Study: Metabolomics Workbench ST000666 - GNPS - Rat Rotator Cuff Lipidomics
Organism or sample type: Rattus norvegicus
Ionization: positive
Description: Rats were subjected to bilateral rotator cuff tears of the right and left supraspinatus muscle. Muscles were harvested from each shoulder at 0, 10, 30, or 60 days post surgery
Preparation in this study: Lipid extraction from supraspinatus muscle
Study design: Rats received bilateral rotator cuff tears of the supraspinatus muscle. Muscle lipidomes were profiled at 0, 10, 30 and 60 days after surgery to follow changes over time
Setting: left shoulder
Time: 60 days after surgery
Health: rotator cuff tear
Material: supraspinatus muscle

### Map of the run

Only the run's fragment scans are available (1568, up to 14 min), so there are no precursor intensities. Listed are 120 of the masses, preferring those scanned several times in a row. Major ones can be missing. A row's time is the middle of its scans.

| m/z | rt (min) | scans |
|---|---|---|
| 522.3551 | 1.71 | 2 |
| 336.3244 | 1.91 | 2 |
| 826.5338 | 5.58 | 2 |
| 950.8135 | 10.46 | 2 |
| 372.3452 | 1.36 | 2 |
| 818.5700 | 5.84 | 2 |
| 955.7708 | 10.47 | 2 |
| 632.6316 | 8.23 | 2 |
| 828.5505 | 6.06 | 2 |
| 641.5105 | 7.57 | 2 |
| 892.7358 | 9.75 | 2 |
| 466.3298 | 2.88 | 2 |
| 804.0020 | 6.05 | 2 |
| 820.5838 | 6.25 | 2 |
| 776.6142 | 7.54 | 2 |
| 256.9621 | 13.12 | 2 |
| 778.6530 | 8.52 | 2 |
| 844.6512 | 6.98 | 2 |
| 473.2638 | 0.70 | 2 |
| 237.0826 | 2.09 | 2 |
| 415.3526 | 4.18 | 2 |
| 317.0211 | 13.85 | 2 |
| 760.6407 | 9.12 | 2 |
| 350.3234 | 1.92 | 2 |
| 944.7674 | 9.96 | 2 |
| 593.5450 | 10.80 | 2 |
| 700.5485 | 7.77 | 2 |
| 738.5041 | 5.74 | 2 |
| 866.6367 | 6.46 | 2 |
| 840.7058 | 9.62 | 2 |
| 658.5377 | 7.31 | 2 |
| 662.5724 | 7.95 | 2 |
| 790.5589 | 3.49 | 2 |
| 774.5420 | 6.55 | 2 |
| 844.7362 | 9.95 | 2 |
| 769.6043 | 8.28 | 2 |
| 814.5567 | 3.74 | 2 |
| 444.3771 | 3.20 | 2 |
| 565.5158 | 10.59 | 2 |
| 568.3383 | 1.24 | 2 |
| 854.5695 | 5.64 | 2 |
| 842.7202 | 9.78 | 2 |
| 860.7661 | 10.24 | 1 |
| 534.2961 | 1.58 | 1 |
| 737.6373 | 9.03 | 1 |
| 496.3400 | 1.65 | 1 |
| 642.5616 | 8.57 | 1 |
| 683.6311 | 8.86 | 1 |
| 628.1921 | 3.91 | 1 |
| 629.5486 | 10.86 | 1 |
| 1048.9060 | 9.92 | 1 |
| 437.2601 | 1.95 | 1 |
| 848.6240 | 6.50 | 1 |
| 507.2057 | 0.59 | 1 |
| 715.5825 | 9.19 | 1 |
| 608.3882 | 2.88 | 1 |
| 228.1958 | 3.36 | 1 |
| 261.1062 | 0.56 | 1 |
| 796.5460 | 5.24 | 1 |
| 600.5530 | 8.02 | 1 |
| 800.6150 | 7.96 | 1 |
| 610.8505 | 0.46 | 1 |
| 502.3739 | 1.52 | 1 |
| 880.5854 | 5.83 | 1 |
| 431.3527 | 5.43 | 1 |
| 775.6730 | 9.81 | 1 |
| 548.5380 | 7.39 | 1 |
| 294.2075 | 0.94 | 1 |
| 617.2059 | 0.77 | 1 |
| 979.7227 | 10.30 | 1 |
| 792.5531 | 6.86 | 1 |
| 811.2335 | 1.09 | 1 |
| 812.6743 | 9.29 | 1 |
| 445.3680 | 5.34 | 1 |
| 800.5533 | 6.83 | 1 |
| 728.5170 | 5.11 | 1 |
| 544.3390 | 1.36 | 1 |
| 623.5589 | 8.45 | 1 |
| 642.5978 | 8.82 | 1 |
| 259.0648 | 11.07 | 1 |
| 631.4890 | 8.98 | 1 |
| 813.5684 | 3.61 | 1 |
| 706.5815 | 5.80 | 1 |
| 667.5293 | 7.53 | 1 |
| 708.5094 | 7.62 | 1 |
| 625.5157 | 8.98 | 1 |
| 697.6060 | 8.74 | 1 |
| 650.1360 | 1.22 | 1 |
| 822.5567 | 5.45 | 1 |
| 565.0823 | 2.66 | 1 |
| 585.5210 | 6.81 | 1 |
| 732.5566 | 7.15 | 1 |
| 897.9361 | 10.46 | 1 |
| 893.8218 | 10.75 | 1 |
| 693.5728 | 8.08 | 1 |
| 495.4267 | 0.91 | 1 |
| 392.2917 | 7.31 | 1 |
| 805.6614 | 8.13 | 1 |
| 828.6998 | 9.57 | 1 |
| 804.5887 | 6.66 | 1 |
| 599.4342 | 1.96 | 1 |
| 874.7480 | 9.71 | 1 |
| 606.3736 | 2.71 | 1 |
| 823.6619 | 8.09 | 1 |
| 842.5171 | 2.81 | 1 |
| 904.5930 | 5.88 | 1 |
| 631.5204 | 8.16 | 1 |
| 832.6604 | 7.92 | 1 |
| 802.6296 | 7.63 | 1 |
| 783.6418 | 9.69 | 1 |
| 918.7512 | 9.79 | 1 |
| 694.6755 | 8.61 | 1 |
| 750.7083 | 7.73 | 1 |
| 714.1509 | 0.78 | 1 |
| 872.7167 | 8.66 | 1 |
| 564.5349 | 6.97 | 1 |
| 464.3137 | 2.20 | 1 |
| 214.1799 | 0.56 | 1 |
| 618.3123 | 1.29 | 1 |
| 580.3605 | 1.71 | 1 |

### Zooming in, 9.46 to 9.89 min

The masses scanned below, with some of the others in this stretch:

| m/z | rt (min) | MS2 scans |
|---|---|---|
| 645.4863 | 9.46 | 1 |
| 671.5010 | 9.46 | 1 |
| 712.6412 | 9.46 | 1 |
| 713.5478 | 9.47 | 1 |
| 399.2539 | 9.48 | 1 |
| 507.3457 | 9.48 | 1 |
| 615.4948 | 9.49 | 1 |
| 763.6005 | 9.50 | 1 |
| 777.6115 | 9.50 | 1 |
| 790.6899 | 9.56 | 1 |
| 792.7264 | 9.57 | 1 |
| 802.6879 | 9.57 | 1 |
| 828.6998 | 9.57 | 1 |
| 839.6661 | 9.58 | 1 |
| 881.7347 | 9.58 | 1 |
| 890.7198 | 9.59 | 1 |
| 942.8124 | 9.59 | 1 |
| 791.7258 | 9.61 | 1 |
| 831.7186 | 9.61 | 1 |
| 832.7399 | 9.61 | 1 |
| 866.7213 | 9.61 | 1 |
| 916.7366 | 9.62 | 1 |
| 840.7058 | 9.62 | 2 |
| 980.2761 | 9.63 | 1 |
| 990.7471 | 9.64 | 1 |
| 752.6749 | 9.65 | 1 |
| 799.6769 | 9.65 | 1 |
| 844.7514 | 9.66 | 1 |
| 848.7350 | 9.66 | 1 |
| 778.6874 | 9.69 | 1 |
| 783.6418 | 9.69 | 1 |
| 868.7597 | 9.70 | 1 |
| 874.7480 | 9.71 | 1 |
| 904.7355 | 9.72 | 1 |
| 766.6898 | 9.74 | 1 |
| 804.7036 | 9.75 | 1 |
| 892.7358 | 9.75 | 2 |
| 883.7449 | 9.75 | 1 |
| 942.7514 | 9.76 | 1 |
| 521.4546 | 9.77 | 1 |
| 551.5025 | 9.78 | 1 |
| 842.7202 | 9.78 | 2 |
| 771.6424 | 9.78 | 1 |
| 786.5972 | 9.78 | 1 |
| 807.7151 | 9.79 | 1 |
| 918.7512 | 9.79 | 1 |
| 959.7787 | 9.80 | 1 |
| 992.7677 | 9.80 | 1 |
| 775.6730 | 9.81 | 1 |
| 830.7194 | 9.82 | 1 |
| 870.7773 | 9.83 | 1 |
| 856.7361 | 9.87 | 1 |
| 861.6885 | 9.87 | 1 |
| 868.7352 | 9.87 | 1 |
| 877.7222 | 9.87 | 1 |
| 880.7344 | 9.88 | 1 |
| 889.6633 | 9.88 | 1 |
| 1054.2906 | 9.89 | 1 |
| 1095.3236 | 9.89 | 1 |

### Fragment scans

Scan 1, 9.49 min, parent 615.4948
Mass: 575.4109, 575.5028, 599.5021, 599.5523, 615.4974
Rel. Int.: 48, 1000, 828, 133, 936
Ion C37H68NaO5+, likely [M+Na]+ of C37H68O5; structure open. (p = 0.73)

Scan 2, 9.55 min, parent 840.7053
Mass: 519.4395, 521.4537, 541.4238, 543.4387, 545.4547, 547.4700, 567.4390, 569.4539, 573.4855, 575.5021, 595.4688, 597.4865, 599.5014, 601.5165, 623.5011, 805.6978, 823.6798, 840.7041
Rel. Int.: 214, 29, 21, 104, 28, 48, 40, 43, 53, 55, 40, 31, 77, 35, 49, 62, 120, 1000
Assigned product ions: 823.6798 C53H91O6+, 519.4395 C33H59O4+. Ion formula C53H94NO6+; adduct and structure open. (p = 0.95)

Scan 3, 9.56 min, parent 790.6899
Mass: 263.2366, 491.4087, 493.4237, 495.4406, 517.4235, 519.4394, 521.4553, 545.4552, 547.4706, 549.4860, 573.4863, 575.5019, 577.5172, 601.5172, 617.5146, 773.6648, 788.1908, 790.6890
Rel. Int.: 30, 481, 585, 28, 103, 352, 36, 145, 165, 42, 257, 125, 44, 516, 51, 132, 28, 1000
Lipid: TG 46:3 (C49H88O6, [M+NH4]+).

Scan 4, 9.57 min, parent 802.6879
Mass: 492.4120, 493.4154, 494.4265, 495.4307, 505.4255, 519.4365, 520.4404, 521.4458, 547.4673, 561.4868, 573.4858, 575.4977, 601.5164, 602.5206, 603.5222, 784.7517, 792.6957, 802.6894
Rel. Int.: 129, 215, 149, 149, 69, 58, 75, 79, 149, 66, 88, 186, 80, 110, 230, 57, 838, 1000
Peaks explained: 573.4858 C37H65O4+, 505.4255 C32H57O4+. Tentative composition C50H92NO6+.

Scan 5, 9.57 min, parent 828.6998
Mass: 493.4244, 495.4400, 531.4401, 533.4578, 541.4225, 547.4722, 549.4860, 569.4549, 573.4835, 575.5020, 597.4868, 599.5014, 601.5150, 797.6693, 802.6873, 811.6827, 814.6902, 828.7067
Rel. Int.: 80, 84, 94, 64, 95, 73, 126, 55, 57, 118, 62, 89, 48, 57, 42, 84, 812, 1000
Tentative composition C52H94NO6+. A better scan would help confirm this. (p = 0.80)

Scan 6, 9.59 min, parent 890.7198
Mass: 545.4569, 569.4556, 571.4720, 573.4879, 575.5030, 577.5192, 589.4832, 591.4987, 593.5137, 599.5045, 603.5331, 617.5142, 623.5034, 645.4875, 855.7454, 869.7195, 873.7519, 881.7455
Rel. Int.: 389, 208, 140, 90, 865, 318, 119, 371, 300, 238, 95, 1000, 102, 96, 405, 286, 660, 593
Lipid: TG 54:9 (C57H92O6, [M+NH4]+).

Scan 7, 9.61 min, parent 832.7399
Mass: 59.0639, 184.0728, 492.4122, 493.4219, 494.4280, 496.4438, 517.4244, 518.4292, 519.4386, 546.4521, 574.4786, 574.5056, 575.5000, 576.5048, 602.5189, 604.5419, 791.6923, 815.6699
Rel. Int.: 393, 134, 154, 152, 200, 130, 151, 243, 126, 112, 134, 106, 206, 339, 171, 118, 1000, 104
Fragments: 574.5056 C33H68NO6+, 546.4521 C34H60NO4+, 519.4386 C33H59O4+, 517.4244 C33H57O4+. [M+NH4]+ of TG 49:3, C52H94O6 (rule-based lipid annotation). Sum composition; the individual chains are not resolved.

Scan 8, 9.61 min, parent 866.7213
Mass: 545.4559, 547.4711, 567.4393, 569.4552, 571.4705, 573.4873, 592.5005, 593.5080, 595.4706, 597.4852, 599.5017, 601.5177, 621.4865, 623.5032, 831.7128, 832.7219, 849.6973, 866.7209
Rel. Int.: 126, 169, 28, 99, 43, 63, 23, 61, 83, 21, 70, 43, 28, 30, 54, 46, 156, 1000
Ion formula C55H96NO6+; adduct and structure open. (p = 0.99)

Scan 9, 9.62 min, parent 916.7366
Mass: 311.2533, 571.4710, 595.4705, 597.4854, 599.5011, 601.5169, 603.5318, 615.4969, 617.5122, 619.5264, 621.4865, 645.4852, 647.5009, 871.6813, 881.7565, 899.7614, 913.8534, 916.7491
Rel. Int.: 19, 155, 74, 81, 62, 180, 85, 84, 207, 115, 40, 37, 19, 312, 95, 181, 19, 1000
Lipid: TG 56:10 (C59H94O6, [M+NH4]+). Sum composition; the individual chains are not resolved.

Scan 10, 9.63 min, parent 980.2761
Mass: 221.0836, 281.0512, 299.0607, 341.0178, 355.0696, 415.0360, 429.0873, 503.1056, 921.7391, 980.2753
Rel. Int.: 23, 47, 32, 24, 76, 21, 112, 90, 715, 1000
Reads as siloxane background ion. (p = 0.95)

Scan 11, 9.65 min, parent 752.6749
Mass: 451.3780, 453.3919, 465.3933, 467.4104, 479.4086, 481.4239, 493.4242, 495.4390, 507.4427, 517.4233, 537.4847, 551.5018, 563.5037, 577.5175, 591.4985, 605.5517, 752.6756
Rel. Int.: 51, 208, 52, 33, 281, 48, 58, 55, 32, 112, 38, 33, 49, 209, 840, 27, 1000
triacylglycerol; TG 43:1; C46H86O6; [M+NH4]+.

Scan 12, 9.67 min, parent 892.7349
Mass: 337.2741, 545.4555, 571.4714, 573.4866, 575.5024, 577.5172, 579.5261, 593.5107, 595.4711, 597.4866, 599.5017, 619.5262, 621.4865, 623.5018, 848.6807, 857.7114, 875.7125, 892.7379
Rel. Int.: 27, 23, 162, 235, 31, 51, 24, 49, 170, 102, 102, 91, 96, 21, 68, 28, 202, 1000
Ion formula C57H98NO6+; adduct and structure open. (p = 1.00)

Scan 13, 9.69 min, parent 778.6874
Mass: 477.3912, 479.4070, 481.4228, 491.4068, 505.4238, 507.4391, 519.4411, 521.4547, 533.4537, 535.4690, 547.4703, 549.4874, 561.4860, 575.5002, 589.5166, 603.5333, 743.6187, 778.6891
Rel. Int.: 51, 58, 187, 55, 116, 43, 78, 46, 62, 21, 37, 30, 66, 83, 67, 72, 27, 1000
Assigned product ions: 519.4411 C33H59O4+, 505.4238 C32H57O4+. Lipid: TG 45:2 (C48H88O6, [M+NH4]+).

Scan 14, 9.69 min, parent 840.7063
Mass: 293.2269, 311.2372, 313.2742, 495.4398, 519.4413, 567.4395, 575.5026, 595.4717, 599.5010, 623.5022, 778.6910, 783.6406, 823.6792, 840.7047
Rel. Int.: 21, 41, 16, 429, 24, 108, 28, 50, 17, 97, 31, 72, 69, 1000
Lipid: TG 50:6 (C53H90O6, [M+NH4]+).

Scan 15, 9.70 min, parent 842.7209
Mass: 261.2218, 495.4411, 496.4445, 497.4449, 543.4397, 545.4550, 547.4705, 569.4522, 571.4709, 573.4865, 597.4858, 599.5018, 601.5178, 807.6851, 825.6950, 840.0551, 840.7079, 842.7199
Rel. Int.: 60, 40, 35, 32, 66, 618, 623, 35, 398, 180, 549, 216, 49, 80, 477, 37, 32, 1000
Lipid: TG 50:5 (C53H92O6, [M+NH4]+). Only the total of carbons and double bonds is known.

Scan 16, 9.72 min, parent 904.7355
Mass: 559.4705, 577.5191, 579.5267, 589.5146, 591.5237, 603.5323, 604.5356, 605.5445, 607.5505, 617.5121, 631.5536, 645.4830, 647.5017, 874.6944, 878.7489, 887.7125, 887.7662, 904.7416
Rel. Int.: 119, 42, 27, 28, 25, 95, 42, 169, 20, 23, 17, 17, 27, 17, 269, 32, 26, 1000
Precursor loses NH3 to 887.7125. Fragment formulas: 603.5323 C39H71O4+, 559.4705 C36H63O4+. Tentative composition C58H98NO6+.

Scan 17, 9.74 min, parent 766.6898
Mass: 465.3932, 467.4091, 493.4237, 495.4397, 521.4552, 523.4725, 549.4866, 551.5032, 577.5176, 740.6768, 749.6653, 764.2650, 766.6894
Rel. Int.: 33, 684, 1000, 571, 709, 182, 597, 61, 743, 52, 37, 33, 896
triacylglycerol; TG 44:1; C47H88O6; [M+NH4]+.

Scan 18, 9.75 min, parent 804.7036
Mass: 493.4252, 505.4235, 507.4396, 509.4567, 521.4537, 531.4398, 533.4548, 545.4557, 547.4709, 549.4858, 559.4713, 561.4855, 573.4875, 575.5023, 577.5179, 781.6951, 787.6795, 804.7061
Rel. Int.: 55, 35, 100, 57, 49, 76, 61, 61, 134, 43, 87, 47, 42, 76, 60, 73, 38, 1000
Level 3: TG 47:3 | C50H90O6 | [M+NH4]+.

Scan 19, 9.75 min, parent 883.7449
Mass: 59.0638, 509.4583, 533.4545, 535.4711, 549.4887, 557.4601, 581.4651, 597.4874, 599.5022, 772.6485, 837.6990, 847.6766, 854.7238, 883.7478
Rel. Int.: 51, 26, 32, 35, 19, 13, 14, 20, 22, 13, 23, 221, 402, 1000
Tentative composition C55H99N2O6+. This ion alone may not settle the call. (p = 0.78)

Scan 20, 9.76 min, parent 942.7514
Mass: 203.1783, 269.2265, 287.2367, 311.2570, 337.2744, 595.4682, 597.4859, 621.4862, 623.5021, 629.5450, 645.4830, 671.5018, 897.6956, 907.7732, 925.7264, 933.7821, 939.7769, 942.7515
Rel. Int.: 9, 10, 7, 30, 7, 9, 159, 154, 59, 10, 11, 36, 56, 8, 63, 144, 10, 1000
Lipid: TG 58:11 (C61H96O6, [M+NH4]+). Sum composition; the individual chains are not resolved.

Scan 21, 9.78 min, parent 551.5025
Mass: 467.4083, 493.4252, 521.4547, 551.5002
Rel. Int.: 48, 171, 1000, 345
Tentative composition C35H67O4+. (p = 0.87)

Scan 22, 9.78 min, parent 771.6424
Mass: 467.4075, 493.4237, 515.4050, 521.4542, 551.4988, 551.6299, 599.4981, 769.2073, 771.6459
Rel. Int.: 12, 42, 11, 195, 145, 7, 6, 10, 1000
Appears at about the same time as scan 17, and the two masses fit one molecule, C47H88O6, as [M+NH4]+ there and [M+Na]+ here. So this ion is probably C47H88NaO6+.

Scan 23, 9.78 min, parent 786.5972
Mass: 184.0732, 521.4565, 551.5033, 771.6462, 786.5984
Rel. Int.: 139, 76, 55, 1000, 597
Assigned ions: 521.4565 C33H61O4+, 184.0732 C5H15NO4P+. Tentative composition C44H85NO8P+. Much of the strong signal is not assigned to this ion.

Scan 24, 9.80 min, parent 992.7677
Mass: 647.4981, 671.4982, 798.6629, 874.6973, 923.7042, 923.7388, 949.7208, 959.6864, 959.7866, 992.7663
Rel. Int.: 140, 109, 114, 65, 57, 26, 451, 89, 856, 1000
Tentative composition C65H102NO6+.

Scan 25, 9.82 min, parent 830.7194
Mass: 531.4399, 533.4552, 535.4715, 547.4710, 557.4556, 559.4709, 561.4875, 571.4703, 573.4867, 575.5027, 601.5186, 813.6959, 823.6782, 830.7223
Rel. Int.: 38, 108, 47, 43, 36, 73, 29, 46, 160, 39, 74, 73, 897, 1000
Assigned product ions: 601.5186 C39H69O4+, 573.4867 C37H65O4+, 533.4552 C34H61O4+. Ion formula C52H96NO6+; adduct and structure open.

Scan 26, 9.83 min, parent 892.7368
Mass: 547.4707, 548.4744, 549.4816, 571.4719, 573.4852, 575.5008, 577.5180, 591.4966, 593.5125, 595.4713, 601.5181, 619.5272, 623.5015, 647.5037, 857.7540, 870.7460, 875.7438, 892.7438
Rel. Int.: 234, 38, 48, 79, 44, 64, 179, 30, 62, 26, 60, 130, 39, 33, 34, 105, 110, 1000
Lipid: TG 54:8 (C57H94O6, [M+NH4]+).

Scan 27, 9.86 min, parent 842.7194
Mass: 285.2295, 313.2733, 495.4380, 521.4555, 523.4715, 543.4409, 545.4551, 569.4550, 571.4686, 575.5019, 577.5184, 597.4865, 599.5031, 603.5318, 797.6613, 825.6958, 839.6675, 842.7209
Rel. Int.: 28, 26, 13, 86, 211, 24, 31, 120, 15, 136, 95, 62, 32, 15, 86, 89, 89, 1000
Lipid: TG 50:5 (C53H92O6, [M+NH4]+). Only the total of carbons and double bonds is known.

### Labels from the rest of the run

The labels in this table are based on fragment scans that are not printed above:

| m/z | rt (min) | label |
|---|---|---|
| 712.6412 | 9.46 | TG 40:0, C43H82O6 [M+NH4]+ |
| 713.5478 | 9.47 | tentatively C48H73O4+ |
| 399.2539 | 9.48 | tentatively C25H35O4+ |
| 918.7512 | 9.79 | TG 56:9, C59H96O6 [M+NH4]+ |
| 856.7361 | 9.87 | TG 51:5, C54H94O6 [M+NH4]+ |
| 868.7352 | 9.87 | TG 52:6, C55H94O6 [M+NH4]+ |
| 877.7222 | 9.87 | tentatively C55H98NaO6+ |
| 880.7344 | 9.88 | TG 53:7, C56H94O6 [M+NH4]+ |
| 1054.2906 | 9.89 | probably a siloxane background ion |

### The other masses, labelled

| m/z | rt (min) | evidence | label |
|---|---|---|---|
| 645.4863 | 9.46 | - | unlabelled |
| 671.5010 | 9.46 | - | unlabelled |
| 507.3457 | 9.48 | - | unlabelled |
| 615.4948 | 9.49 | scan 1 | probably C37H68O5 [M+Na]+ |
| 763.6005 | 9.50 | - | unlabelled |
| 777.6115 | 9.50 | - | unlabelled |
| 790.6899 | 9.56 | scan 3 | TG 46:3, C49H88O6 [M+NH4]+ |
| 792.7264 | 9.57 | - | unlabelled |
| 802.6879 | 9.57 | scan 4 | tentatively C50H92NO6+ |
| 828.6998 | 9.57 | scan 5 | tentatively C52H94NO6+ |
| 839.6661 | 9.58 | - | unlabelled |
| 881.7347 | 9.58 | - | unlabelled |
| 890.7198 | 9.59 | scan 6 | TG 54:9, C57H92O6 [M+NH4]+ |
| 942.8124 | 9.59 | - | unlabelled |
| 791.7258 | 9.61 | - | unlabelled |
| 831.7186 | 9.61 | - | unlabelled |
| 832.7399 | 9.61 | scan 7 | TG 49:3, C52H94O6 [M+NH4]+ |
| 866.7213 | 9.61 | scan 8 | C55H96NO6+ |
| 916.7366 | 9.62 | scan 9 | TG 56:10, C59H94O6 [M+NH4]+ |
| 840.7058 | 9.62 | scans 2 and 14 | TG 50:6, C53H90O6 [M+NH4]+ |
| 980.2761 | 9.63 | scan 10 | probably a siloxane background ion |
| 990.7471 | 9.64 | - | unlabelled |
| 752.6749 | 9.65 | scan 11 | TG 43:1, C46H86O6 [M+NH4]+ |
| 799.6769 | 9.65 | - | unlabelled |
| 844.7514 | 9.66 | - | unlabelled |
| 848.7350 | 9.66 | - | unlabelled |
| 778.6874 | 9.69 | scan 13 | TG 45:2, C48H88O6 [M+NH4]+ |
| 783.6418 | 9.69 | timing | probably [M+Na]+ of the molecule that gives 778.6874 (TG 45:2) |
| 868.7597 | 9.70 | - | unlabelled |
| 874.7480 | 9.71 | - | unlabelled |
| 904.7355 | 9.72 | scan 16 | tentatively C58H98NO6+ |
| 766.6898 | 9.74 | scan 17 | TG 44:1, C47H88O6 [M+NH4]+ |
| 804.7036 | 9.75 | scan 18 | TG 47:3, C50H90O6 [M+NH4]+ |
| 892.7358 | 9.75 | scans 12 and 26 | TG 54:8, C57H94O6 [M+NH4]+ |
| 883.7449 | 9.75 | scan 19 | tentatively C55H99N2O6+ |
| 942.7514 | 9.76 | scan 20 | TG 58:11, C61H96O6 [M+NH4]+ |
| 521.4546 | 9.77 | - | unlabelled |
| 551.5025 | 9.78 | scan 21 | tentatively C35H67O4+ |
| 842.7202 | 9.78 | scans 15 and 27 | TG 50:5, C53H92O6 [M+NH4]+ |
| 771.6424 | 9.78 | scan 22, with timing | probably [M+Na]+ of the molecule that gives 766.6898 (TG 44:1) |
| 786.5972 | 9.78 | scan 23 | tentatively C44H85NO8P+ (the spectrum may be mixed) |
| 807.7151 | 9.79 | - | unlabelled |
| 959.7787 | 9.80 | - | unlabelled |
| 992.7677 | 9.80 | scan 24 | tentatively C65H102NO6+ |
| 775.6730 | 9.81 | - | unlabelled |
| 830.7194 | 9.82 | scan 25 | probably C52H96NO6+ |
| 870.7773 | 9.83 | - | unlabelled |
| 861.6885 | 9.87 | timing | probably [M+Na]+ of the molecule that gives 856.7361 (TG 51:5) |
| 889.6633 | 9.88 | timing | probably [M+K]+ of the molecule that gives 868.7352 (TG 52:6) |
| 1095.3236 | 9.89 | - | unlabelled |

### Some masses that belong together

- At 9.69 min, 2 masses probably come from one molecule, TG 45:2 (C48H88O6): 778.6874 [M+NH4]+ and 783.6418 [M+Na]+.
- At 9.74 min, 2 masses probably come from one molecule, TG 44:1 (C47H88O6): 766.6898 [M+NH4]+ and 771.6424 [M+Na]+.
- At 9.87 min, 2 masses probably come from one molecule, TG 51:5 (C54H94O6): 856.7361 [M+NH4]+ and 861.6885 [M+Na]+.
- At 9.87 min, 2 masses probably come from one molecule, TG 52:6 (C55H94O6): 868.7352 [M+NH4]+ and 889.6633 [M+K]+.